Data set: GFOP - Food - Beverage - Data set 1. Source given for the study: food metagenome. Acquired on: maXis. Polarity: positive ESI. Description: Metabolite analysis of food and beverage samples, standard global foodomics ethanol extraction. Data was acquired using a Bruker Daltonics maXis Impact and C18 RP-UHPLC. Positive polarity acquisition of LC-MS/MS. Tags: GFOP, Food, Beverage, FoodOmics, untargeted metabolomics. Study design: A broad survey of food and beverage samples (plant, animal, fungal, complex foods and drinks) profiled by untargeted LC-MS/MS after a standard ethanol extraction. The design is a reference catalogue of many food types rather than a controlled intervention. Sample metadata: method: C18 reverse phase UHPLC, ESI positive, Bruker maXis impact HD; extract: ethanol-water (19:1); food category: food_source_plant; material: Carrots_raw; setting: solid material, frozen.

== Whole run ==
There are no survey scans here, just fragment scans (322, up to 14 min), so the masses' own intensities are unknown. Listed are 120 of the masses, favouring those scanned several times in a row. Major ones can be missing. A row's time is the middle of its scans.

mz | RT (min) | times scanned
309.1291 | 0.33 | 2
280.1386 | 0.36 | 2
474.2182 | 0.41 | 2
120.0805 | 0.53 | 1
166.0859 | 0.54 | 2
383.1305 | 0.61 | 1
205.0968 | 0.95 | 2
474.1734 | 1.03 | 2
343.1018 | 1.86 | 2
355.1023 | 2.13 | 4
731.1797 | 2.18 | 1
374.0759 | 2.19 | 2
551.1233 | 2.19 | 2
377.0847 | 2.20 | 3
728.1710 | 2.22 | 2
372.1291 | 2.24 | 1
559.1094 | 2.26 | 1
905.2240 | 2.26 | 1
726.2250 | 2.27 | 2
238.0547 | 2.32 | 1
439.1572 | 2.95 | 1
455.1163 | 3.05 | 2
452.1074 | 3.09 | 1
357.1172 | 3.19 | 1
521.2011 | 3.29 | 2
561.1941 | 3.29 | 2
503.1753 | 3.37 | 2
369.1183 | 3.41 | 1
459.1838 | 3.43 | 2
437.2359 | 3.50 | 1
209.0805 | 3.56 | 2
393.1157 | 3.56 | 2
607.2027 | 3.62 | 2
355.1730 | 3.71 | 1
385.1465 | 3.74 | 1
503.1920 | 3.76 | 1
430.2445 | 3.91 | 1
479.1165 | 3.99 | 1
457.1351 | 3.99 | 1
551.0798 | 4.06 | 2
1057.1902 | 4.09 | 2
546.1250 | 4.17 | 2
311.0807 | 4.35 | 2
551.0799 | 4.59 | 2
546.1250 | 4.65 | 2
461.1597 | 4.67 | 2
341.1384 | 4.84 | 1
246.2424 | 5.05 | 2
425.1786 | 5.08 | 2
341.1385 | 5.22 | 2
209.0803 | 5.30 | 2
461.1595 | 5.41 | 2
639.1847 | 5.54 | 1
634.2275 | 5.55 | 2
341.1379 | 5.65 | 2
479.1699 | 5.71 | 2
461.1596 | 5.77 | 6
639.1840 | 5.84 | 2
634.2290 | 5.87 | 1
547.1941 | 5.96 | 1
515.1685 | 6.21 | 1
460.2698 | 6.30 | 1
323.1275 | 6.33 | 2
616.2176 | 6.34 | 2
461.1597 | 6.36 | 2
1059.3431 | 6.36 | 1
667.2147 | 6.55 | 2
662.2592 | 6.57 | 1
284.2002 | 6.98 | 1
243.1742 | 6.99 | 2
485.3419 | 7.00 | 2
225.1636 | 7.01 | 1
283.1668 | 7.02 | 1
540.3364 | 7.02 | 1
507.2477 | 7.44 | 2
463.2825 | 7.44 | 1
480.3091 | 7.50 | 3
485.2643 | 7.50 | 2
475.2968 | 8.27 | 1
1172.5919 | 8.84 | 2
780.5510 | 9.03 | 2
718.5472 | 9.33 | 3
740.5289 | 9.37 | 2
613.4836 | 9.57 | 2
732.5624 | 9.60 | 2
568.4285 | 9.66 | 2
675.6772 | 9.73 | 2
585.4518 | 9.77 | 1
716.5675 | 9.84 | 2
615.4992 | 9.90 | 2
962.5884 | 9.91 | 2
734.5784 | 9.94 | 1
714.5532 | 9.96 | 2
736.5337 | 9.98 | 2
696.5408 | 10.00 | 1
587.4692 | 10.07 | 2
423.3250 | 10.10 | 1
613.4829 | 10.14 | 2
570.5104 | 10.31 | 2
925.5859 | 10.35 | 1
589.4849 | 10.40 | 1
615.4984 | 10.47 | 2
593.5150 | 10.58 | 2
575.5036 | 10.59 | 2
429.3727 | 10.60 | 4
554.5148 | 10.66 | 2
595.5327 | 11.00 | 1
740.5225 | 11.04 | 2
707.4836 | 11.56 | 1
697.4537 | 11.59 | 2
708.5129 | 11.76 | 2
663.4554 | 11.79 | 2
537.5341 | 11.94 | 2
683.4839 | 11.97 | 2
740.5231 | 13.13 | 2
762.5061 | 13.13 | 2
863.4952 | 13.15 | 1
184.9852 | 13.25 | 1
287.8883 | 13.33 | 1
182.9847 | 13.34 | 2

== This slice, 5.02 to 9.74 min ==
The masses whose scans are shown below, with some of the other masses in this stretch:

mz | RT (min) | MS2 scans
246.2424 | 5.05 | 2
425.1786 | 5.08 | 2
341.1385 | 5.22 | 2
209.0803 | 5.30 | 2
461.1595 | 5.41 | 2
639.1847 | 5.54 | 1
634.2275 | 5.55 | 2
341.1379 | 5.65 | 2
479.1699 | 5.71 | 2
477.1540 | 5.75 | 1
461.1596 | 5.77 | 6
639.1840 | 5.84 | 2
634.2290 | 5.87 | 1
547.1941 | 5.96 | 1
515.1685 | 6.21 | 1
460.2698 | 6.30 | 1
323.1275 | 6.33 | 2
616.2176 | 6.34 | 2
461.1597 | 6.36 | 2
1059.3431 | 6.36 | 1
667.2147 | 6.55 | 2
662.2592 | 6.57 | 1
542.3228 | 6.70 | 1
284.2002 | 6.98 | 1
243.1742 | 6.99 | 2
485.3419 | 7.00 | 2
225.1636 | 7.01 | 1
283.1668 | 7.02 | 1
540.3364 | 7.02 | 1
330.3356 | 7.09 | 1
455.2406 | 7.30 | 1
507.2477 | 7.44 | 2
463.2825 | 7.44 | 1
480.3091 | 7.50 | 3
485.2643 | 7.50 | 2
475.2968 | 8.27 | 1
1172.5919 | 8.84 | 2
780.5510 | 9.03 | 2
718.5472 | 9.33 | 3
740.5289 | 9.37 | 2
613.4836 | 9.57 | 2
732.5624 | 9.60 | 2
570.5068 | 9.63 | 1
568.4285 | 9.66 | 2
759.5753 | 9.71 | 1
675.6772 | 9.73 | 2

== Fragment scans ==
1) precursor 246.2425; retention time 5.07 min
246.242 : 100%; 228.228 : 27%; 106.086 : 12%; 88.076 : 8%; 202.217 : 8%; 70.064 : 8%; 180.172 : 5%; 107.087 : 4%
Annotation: Composition C14H32NO2+; not identified further.

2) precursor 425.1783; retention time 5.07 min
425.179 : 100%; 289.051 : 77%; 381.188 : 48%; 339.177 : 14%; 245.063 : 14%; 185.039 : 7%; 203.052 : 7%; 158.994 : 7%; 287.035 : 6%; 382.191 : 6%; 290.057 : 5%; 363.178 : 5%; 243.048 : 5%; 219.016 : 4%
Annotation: Tentatively C=CC(C)(CCC=C(C)C)OC1OC(COC(=O)CC(=O)O)C(O)C(O)C1O or a related isomer (C19H30O9, [M+Na]+). Confidence 0.50.
Peaks:
  425.179 C19H30NaO9+ precursor
  381.188 C18H30NaO7+ loss of CO2
  363.178 C18H28NaO6+ loss of CH2O3
  339.177 C16H28NaO6+ loss of C3H2O3
  289.051 C9H14NaO9+
  287.035 C9H12NaO9+
  245.063 C8H14NaO7+
  203.052 C6H12NaO6+
Candidates for C19H30O9 [M+Na]+, with the chance of each:
  C=CC(C)(CCC=C(C)C)OC1OC(COC(=O)CC(=O)O)C(O)C(O)C1O, p=0.40
  CC(C)=CCCC(C)=CCOC1OC(COC(=O)CC(=O)O)C(O)C(O)C1O, p=0.19
  other, p=0.41

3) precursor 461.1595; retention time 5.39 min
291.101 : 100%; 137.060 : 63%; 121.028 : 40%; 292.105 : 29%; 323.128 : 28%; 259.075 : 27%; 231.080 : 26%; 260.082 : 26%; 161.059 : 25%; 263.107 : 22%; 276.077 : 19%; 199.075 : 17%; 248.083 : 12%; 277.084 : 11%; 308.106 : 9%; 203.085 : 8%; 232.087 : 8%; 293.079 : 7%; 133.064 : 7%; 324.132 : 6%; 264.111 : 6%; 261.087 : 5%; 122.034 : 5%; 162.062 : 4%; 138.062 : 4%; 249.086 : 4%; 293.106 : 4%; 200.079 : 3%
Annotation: Ion C27H25O7+, likely [M+H]+ of C27H24O7; structure open. Confidence 0.76.
Peaks:
  323.128 C20H19O4+
  293.079 C18H13O4+
  291.101 C19H15O3+
  277.084 C18H13O3+
  276.077 C18H12O3+•
  263.107 C18H15O2+
  260.082 C18H12O2+•
  259.075 C18H11O2+
  248.083 C17H12O2+•
  231.080 C17H11O+
  203.085 C16H11+
  199.075 C13H11O2+
  161.059 C10H9O2+
  137.060 C8H9O2+
  133.064 C9H9O+
  121.028 C7H5O2+

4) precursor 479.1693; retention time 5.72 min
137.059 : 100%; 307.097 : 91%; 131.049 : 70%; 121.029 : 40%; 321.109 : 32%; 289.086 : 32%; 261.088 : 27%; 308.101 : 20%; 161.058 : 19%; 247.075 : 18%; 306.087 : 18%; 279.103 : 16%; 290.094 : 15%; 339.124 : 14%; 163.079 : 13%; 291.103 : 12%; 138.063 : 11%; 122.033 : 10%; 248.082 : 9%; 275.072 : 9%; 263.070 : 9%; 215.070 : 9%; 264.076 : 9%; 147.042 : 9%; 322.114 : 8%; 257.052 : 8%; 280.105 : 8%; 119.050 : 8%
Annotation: Tentative composition C27H27O8+. This ion alone may not settle the call. Confidence 0.81.
Peaks:
  339.124 C20H19O5+
  307.097 C19H15O4+
  306.087 C19H14O4+•
  290.094 C19H14O3+•
  289.086 C19H13O3+
  263.070 C17H11O3+
  247.075 C17H11O2+
  215.070 C13H11O3+
  161.058 C10H9O2+
  137.059 C8H9O2+
  131.049 C9H7O+
  121.029 C7H5O2+
  119.050 C8H7O+

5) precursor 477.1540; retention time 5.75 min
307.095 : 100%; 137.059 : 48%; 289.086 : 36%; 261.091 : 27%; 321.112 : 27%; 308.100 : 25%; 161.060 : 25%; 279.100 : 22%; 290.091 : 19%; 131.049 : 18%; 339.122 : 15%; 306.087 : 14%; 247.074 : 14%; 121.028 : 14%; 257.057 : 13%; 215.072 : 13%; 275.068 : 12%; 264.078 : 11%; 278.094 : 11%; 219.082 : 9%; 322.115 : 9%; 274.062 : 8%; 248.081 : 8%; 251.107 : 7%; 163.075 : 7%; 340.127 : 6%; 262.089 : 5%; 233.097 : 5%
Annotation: [M+H]+ of C27H24O8; best candidate, uncertain: COc1cc(C2Oc3c(OC)cc(C=CC=O)cc3C2COC(=O)c2ccc(O)cc2)ccc1O. Confidence 0.63.
Peaks:
  339.122 C20H19O5+
  321.112 C20H17O4+
  307.095 C19H15O4+
  306.087 C19H14O4+•
  290.091 C19H14O3+•
  289.086 C19H13O3+
  279.100 C18H15O3+
  278.094 C18H14O3+•
  275.068 C18H11O3+
  264.078 C17H12O3+•
  261.091 C18H13O2+
  251.107 C17H15O2+
  247.074 C17H11O2+
  163.075 C10H11O2+
  161.060 C10H9O2+
  137.059 C8H9O2+
  131.049 C9H7O+
  121.028 C7H5O2+
Candidates for C27H24O8 [M+H]+, with the chance of each:
  COc1cc(C2Oc3c(OC)cc(C=CC=O)cc3C2COC(=O)c2ccc(O)cc2)ccc1O, p=0.63
  other, p=0.37

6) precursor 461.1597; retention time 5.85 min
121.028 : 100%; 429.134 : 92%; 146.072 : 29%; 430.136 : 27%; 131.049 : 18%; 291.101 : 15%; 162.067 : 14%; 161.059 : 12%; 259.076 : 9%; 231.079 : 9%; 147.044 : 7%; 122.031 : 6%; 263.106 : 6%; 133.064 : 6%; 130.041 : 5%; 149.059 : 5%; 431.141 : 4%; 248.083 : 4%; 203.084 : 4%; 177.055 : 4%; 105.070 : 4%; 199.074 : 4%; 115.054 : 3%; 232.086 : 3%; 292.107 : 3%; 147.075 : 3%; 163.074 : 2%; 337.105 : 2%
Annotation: Ion C27H25O7+, likely [M+H]+ of C27H24O7; structure open. Confidence 0.86.
Peaks:
  429.134 C26H21O6+ loss of CH4O
  291.101 C19H15O3+
  263.106 C18H15O2+
  259.076 C18H11O2+
  231.079 C17H11O+
  162.067 C10H10O2+•
  161.059 C10H9O2+
  149.059 C9H9O2+
  147.044 C9H7O2+
  146.072 C10H10O+•
  133.064 C9H9O+
  131.049 C9H7O+
  121.028 C7H5O2+

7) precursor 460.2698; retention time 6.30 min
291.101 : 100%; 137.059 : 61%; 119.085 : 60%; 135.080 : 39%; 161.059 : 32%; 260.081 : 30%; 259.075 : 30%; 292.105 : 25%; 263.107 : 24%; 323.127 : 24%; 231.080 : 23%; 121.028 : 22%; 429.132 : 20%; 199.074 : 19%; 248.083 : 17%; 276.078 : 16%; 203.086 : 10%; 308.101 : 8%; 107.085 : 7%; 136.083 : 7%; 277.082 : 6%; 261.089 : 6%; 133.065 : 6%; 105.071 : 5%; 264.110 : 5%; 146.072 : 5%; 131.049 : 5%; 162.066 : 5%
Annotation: By mass alone: 135.080 C9H11O+, 119.085 C9H11+, 107.085 C8H11+.

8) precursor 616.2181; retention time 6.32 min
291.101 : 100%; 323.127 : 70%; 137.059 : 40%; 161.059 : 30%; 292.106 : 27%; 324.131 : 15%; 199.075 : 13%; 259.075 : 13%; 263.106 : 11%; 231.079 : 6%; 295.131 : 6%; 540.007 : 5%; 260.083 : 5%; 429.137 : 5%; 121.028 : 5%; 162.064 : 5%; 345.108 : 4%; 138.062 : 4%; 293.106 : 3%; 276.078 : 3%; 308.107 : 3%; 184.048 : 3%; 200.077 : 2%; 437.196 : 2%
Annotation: Likely Quiquesetinerviusin a, COc1cc(C2Oc3c(OC)cc(C=CCOC(=O)c4ccc(O)cc4)cc3C2COC(=O)c2ccc(O)cc2)ccc1O (C34H30O10, [M+NH4]+). Confidence 0.74.
Peaks:
  323.127 C20H19O4+
  295.131 C19H19O3+
  291.101 C19H15O3+
  263.106 C18H15O2+
  259.075 C18H11O2+
  231.079 C17H11O+
  199.075 C13H11O2+
  161.059 C10H9O2+
  137.059 C8H9O2+
  121.028 C7H5O2+
Candidates for C34H30O10 [M+NH4]+, with the chance of each:
  Quiquesetinerviusin a, COc1cc(C2Oc3c(OC)cc(C=CCOC(=O)c4ccc(O)cc4)cc3C2COC(=O)c2ccc(O)cc2)ccc1O, p=0.74
  other, p=0.26

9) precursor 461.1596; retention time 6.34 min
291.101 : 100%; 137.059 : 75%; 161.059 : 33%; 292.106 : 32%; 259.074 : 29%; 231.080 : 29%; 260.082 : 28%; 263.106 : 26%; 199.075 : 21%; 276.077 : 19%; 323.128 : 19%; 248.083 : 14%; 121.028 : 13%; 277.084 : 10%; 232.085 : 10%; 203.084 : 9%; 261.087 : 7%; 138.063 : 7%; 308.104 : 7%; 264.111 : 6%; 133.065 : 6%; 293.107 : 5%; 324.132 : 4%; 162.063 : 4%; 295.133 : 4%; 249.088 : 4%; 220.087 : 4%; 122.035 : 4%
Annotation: Ion C27H25O7+, likely [M+H]+ of C27H24O7; structure open. Confidence 0.76.
Peaks:
  323.128 C20H19O4+
  291.101 C19H15O3+
  277.084 C18H13O3+
  276.077 C18H12O3+•
  263.106 C18H15O2+
  260.082 C18H12O2+•
  259.074 C18H11O2+
  248.083 C17H12O2+•
  231.080 C17H11O+
  203.084 C16H11+
  199.075 C13H11O2+
  161.059 C10H9O2+
  137.059 C8H9O2+
  133.065 C9H9O+
  121.028 C7H5O2+

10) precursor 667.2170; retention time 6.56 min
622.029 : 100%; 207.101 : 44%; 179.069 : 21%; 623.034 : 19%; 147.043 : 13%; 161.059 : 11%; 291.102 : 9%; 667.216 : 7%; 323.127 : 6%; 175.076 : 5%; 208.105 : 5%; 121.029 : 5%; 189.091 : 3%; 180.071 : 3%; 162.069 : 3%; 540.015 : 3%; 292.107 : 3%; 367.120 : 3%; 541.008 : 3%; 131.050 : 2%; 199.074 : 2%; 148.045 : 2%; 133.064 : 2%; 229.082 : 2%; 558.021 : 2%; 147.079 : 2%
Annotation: Ion C36H36NaO11+, likely [M+Na]+ of C36H36O11; structure open. Some main peaks are unassigned, so the spectrum may be mixed.

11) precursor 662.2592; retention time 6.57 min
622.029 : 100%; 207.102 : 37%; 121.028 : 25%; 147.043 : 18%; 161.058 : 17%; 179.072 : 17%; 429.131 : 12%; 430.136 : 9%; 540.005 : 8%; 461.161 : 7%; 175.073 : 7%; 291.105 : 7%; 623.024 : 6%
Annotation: Appears at about the same time as scan 10, and together they fit one molecule, C36H36O11, as [M+Na]+ there and [M+NH4]+ here. So this ion is probably C36H40NO11+.
Peaks:
  430.136 C18H24NO11+
  429.131 C26H21O6+
  291.105 C12H19O8+
  207.102 C12H15O3+
  179.072 C13H9N+•
  161.058 C10H9O2+
  147.043 C9H7O2+
  121.028 C7H5O2+

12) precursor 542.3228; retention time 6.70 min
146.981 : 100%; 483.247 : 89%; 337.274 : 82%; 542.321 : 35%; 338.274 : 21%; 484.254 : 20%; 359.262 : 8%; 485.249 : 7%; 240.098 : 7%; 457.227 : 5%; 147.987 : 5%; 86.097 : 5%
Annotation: Ion C26H50NNaO7P+, likely [M+Na]+ of C26H50NO7P; structure open. Confidence 1.00.
Peaks:
  542.321 C26H50NNaO7P+ precursor
  483.247 C23H41NaO7P+ loss of C3H9N
  337.274 C21H37O3+
  146.981 C2H5NaO4P+
  86.097 C5H12N+

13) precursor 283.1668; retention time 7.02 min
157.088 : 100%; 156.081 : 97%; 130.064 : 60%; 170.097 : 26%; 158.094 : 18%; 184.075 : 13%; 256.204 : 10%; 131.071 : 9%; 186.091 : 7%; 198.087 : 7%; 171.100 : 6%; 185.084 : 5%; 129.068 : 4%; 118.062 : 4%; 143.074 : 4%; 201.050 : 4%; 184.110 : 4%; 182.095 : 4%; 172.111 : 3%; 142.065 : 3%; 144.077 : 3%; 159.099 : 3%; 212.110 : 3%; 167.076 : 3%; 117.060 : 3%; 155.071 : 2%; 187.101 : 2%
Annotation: No annotation.

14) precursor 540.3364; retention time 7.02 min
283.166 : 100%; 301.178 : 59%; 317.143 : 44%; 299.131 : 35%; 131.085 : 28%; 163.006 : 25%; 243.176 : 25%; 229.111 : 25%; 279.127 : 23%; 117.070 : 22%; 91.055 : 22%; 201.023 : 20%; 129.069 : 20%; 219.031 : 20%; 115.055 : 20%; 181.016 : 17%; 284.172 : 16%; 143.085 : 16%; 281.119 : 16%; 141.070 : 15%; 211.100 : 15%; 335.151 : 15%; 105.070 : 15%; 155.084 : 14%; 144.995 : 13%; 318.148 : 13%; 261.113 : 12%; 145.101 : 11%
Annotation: By mass alone: 145.101 C11H13+, 143.085 C11H11+, 141.070 C11H9+, 131.085 C10H11+, 129.069 C10H9+, 117.070 C9H9+, 115.055 C9H7+, 105.070 C8H9+, 91.055 C7H7+. Possible markers: 91.055 (benzyl or tropylium).

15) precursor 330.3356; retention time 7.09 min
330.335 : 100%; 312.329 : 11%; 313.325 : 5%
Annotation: Composition C20H44NO2+; not identified further. A better scan would help confirm this.

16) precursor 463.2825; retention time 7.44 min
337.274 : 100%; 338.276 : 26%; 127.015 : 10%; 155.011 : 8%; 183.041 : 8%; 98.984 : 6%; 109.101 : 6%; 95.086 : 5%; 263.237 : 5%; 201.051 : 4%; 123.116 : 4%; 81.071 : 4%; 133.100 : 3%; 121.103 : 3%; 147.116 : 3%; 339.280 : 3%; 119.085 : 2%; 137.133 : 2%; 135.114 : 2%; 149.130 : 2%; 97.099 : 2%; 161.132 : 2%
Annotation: Tentatively CCCCCC=CCC=CCCCCCCCC(=O)OCC(O)COP(=O)(O)OCC or a related isomer (C23H43O7P, [M+H]+). Confidence 0.53. Likely class: Glycerophospholipids.
Peaks:
  337.274 C21H37O3+
  263.237 C18H31O+
  201.051 C5H14O6P+
  183.041 C5H12O5P+
  155.011 C3H8O5P+
  127.015 C2H8O4P+
  123.116 C9H15+
  109.101 C8H13+
  98.984 H4O4P+
  95.086 C7H11+
Candidates for C23H43O7P [M+H]+, with the chance of each:
  CCCCCC=CCC=CCCCCCCCC(=O)OCC(O)COP(=O)(O)OCC, p=0.41
  CCCCCC=CCC=CCCCCCCCC(=O)OC(CO)COP(=O)(O)OCC (in silico), p=0.05
  other, p=0.54

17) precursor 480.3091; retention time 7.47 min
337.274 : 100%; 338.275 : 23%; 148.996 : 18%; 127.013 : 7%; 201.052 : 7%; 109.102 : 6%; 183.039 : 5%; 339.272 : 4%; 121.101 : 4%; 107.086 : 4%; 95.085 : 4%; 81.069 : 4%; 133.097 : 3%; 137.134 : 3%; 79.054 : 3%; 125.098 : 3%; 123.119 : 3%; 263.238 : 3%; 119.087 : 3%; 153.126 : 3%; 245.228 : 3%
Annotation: Comes out with scan 16, and the two masses fit one molecule, C23H43O7P, as [M+H]+ there and [M+NH4]+ here. That would make the ion C23H47NO7P+.
Peaks:
  337.274 C21H37O3+
  201.052 C5H14O6P+
  121.101 C9H13+
Candidates for C23H43O7P [M+NH4]+, with the chance of each:
  CCCCCC=CCC=CCCCCCCCC(=O)OCC(O)COP(=O)(O)OCC, p=0.44
  CCCCCC=CCC=CCCCCCCCC(=O)OC(CO)COP(=O)(O)OCC (in silico), p=0.03
  other, p=0.53

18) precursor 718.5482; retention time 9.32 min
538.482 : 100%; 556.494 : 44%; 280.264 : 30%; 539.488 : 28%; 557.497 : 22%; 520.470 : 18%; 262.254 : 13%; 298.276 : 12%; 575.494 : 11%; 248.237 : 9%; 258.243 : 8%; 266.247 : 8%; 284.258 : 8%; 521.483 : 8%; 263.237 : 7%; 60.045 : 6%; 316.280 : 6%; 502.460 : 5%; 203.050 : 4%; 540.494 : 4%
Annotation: Tentatively the lipid HexCer 33:1;O4 (C39H75NO10, [M+H]+). Confidence 0.62.
Peaks:
  556.494 C33H66NO5+
  538.482 C33H64NO4+
  520.470 C33H62NO3+
  284.258 C17H34NO2+
  280.264 C18H34NO+
  266.247 C17H32NO+
  263.237 C18H31O+
  258.243 C15H32NO2+
  248.237 C17H30N+
  60.045 C2H6NO+

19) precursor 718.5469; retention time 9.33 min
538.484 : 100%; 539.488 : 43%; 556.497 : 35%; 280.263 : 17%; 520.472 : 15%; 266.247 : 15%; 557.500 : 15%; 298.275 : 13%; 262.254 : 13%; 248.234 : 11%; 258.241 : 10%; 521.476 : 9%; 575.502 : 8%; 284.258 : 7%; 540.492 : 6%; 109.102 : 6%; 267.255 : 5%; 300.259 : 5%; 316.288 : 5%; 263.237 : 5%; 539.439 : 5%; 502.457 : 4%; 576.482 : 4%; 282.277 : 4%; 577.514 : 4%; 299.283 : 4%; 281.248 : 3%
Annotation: Tentatively the lipid HexCer 33:1;O4 (C39H75NO10, [M+H]+). Confidence 0.62.
Peaks:
  576.482 C32H66NO7+
  575.502 C37H67O4+
  538.484 C33H64NO4+
  520.472 C33H62NO3+
  298.275 C18H36NO2+
  284.258 C17H34NO2+
  280.263 C18H34NO+
  266.247 C17H32NO+
  263.237 C18H31O+
  262.254 C18H32N+
  258.241 C15H32NO2+

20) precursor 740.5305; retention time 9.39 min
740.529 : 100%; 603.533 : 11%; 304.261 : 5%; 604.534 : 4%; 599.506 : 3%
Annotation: Elutes with scan 18, and the two masses fit one molecule, C39H75NO10, as [M+H]+ there and [M+Na]+ here. Tentatively the lipid HexCer 33:1;O4 (C39H75NO10, [M+Na]+). This ion alone may not settle the call. Confidence 0.70.
Peaks:
  740.529 C39H75NNaO10+ precursor
  603.533 C37H72NaO4+

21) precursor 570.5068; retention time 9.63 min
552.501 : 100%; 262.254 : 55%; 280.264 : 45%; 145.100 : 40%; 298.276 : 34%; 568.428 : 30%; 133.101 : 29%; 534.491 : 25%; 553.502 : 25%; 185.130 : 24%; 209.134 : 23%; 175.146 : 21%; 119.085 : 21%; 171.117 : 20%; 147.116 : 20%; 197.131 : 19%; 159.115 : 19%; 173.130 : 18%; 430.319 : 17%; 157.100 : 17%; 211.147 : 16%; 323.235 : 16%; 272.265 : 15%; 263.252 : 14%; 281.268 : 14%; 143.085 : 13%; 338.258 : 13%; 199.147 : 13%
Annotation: Tentative composition C34H68NO5+. A better scan would help confirm this.

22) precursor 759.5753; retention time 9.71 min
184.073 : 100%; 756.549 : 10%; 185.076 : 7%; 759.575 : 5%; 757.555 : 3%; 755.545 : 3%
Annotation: Likely the lipid PC 34:2 (C42H80NO8P, [M+H]+). What was isolated is the M+1 isotope of that ion. Confidence 0.86.

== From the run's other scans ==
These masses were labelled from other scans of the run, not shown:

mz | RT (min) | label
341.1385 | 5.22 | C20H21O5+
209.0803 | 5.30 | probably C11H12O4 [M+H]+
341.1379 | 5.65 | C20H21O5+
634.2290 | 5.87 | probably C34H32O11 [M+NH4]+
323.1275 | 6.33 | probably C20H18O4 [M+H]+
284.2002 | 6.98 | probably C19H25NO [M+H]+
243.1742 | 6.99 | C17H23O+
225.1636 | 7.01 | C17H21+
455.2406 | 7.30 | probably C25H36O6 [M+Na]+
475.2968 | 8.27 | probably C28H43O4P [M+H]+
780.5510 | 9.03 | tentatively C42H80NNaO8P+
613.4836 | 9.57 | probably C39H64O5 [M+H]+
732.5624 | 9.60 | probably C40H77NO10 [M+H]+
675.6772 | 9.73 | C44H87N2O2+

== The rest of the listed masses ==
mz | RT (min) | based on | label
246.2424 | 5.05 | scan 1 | probably C14H32NO2+
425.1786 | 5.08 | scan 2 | tentatively C=CC(C)(CCC=C(C)C)OC1OC(COC(=O)CC(=O)O)C(O)C(O)C1O or an isomer, C19H30O9 [M+Na]+
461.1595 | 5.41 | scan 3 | probably C27H24O7 [M+H]+
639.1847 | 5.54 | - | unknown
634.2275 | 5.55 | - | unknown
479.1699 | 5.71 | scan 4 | tentatively C27H27O8+
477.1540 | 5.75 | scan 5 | tentatively COc1cc(C2Oc3c(OC)cc(C=CC=O)cc3C2COC(=O)c2ccc(O)cc2)ccc1O, C27H24O8 [M+H]+
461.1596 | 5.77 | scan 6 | probably C27H24O7 [M+H]+
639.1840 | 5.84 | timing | probably [M+Na]+ of the molecule that gives 634.2290 (C34H32O11)
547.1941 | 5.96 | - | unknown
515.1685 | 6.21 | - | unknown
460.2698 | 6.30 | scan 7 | unknown
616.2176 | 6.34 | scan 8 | likely Quiquesetinerviusin a, C34H30O10 [M+NH4]+
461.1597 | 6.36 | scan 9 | probably C27H24O7 [M+H]+
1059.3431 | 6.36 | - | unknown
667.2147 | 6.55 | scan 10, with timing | probably [M+Na]+ of the molecule that gives 662.2592 (C36H36O11)
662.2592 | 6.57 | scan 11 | probably C36H36O11 [M+NH4]+
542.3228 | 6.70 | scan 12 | probably C26H50NO7P [M+Na]+
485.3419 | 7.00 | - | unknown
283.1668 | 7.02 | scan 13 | unknown
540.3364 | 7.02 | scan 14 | unknown
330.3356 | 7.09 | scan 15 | probably C20H44NO2+
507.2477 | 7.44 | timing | probably [M+2Na-H]+ of the molecule that gives 463.2825 (tentatively CCCCCC=CCC=CCCCCCCCC(=O)OCC(O)COP(=O)(O)OCC or an isomer)
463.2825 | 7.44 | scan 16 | tentatively CCCCCC=CCC=CCCCCCCCC(=O)OCC(O)COP(=O)(O)OCC or an isomer, C23H43O7P [M+H]+
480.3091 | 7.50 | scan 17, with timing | probably [M+NH4]+ of the molecule that gives 463.2825 (tentatively CCCCCC=CCC=CCCCCCCCC(=O)OCC(O)COP(=O)(O)OCC or an isomer)
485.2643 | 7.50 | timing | probably [M+Na]+ of the molecule that gives 463.2825 (tentatively CCCCCC=CCC=CCCCCCCCC(=O)OCC(O)COP(=O)(O)OCC or an isomer)
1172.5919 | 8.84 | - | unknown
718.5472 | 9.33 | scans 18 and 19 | tentatively HexCer 33:1;O4, C39H75NO10 [M+H]+
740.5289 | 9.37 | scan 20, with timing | probably [M+Na]+ of the molecule that gives 718.5472 (tentatively HexCer 33:1;O4)
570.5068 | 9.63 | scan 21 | tentatively C34H68NO5+
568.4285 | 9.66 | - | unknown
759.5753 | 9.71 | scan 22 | perhaps an isotope peak of C42H81NO8P+

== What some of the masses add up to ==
- At 5.87 min, 2 masses probably come from one molecule, C34H32O11: 634.2290 [M+NH4]+ and 639.1840 [M+Na]+.
- At 6.57 min, 2 masses probably come from one molecule, C36H36O11: 662.2592 [M+NH4]+ and 667.2147 [M+Na]+.
- At 7.44 min, 4 masses probably come from one molecule, tentatively CCCCCC=CCC=CCCCCCCCC(=O)OCC(O)COP(=O)(O)OCC or an isomer (C23H43O7P): 463.2825 [M+H]+, 485.2643 [M+Na]+, 480.3091 [M+NH4]+ and 507.2477 [M+2Na-H]+.
- At 9.33 min, 2 masses probably come from one molecule, tentatively HexCer 33:1;O4 (C39H75NO10): 718.5472 [M+H]+ and 740.5289 [M+Na]+.